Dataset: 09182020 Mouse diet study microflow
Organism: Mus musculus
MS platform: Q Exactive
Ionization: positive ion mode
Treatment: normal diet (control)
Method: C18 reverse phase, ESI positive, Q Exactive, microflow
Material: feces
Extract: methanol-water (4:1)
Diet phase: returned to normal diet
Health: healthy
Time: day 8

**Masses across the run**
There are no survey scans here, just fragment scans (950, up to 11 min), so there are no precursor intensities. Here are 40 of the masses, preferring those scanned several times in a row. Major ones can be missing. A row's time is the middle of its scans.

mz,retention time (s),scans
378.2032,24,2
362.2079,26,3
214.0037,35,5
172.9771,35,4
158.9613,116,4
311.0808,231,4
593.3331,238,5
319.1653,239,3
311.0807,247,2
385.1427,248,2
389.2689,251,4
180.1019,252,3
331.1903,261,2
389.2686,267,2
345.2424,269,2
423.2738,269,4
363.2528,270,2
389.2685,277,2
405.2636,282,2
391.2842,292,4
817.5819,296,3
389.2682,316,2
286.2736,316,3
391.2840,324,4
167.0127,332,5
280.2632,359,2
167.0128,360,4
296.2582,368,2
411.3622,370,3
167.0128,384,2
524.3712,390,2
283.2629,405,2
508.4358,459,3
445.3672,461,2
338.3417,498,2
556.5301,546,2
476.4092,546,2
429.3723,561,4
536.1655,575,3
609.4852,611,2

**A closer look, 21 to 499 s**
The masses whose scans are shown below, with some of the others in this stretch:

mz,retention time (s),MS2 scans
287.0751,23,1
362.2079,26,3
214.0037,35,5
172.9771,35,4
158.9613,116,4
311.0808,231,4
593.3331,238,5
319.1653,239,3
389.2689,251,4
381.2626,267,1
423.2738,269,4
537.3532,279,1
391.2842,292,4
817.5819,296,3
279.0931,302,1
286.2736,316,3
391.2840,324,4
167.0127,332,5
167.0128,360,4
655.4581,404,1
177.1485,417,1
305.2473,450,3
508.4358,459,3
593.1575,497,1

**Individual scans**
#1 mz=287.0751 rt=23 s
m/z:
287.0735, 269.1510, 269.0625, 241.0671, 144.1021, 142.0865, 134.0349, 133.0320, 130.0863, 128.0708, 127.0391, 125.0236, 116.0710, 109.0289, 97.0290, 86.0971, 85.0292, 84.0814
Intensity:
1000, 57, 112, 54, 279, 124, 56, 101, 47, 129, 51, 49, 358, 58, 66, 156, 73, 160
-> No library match. Formula: undetermined. Precursor loses C6H10O5 to 125.0236. Fragments with one fitting formula: 128.0708 C6H10NO2+, 127.0391 C6H7O3+, 125.0236 C6H5O3+, 116.0710 C5H10NO2+, 109.0289 C6H5O2+, 97.0290 C5H5O2+, 86.0971 C5H12N+, 84.0814 C5H10N+. Often a marker: 86.0971 (leucine or isoleucine immonium), 84.0814 (lysine or pipecolate immonium); isomers are possible.

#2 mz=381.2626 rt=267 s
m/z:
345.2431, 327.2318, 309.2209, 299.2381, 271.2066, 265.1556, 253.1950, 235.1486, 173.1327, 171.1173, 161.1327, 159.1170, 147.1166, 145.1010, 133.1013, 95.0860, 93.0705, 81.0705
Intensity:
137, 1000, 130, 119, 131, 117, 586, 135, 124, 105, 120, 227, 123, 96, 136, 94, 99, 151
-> C22H37O5+; most likely C22H36O5 as [M+H]+. No structure assigned. Likely class: Steroids and steroid derivatives.
Peaks:
  81.0705 C6H9+
  93.0705 C7H9+
  95.0860 C7H11+
  133.1013 C10H13+
  145.1010 C11H13+
  147.1166 C11H15+
  159.1170 C12H15+
  161.1327 C12H17+
  171.1173 C13H15+
  173.1327 C13H17+
  253.1950 C19H25+
  271.2066 C19H27O+
  299.2381 C21H31O+
  327.2318 C22H31O2+ (3 H2O lost)
  345.2431 C22H33O3+ (2 H2O lost)
Structure candidates for C22H36O5 [M+H]+, most likely first:
  Dinorhyocholic acid, CC(C(=O)O)C1CCC2C3C(O)C(O)C4CC(O)CCC4(C)C3CCC12C 29%
  Dinoravicholic acid, CC(C(=O)O)C1C(O)CC2C3C(O)CC4CC(O)CCC4(C)C3CCC21C 7%
  none of these 64%

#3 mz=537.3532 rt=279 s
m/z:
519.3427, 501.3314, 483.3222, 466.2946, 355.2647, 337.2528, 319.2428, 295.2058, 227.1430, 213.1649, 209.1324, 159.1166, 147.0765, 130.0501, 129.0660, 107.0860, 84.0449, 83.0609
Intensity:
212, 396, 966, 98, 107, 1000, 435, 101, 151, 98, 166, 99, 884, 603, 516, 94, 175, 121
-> C29H49N2O7+; most likely C29H48N2O7 as [M+H]+. No structure assigned. Likely class: Steroids and steroid derivatives.
Peaks:
  83.0609 C4H7N2+
  84.0449 C4H6NO+
  107.0860 C8H11+
  129.0660 C5H9N2O2+
  130.0501 C5H8NO3+
  147.0765 C5H11N2O3+
  159.1166 C12H15+
  209.1324 C16H17+
  213.1649 C16H21+
  227.1430 C16H19O+
  295.2058 C21H27O+
  355.2647 C24H35O2+
  466.2946 C29H40NO4+
  483.3222 C29H43N2O4+ (3 H2O lost)
  519.3427 C29H47N2O6+ (H2O lost)
Structure candidates for C29H48N2O7 [M+H]+, most likely first:
  Gln-CA, CC(CCC(=O)NC(CCC(N)=O)C(=O)O)C1CCC2C3C(O)CC4CC(O)CCC4(C)C3CC(O)C12C 22%
  CC(CCC(=O)C(N)(CCC(N)=O)C(=O)O)C1CCC2C3C(O)CC4CC(O)CCC4(C)C3CC(O)C12C 4%
  none of these 74%

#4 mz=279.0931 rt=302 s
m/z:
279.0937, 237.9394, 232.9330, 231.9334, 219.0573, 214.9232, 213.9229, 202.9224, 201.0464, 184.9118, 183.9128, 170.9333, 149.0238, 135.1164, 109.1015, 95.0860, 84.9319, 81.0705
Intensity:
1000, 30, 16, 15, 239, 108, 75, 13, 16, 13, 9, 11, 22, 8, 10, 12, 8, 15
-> Tentative composition C18H16OP+.

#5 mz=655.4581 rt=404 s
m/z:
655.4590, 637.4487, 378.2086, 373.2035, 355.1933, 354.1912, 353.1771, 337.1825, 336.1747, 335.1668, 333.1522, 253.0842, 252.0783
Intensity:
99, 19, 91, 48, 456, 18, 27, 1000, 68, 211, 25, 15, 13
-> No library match. Formula candidates: C41H59N4O3+, score 0.30.

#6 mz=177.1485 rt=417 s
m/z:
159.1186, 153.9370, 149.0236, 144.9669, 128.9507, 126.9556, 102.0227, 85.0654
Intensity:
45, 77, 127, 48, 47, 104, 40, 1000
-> C9H21O3+; most likely C9H20O3 as [M+H]+. No structure assigned. Likely class: Organooxygen compounds.
Peaks:
  85.0654 C5H9O+

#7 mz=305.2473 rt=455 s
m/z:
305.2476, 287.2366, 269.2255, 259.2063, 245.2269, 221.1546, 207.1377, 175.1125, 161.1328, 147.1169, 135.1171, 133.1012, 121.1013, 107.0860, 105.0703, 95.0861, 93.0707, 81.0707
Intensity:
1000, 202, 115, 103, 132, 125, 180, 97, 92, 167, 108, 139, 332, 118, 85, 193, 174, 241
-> The ion is C20H33O2+.
Peaks:
  81.0707 C6H9+
  93.0707 C7H9+
  95.0861 C7H11+
  105.0703 C8H9+
  107.0860 C8H11+
  121.1013 C9H13+
  133.1012 C10H13+
  135.1171 C10H15+
  147.1169 C11H15+
  161.1328 C12H17+
  175.1125 C12H15O+
  207.1377 C13H19O2+ (C7H14 lost)
  221.1546 C14H21O2+ (C6H12 lost)
  245.2269 C18H29+ (C2H4O2 lost)
  259.2063 C18H27O+ (C2H6O lost)
  287.2366 C20H31O+ (H2O lost)
  305.2476 precursor

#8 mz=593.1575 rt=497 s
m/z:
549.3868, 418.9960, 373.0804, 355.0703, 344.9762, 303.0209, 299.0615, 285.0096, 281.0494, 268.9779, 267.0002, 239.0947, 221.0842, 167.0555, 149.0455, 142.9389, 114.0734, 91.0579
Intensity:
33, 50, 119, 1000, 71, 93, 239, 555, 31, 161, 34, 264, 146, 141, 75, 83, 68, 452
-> Likely siloxane background ion.

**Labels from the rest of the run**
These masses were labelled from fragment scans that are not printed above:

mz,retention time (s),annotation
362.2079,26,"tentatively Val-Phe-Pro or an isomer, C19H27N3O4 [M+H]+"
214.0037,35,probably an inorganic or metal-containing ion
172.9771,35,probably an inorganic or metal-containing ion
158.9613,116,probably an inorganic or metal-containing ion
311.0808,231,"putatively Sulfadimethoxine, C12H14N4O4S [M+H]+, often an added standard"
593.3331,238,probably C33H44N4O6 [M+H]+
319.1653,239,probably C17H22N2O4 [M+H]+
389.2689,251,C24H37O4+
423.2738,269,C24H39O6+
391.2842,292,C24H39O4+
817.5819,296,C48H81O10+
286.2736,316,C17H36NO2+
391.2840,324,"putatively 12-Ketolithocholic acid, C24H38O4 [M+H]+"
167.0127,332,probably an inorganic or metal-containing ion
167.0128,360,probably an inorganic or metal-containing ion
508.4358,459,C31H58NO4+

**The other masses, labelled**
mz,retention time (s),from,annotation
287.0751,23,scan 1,no label
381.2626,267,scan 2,probably C22H36O5 [M+H]+
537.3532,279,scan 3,probably C29H48N2O7 [M+H]+
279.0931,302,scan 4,tentatively C18H16OP+
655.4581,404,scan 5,no label
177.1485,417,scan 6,probably C9H20O3 [M+H]+
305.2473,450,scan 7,C20H33O2+
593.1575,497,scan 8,probably a siloxane background ion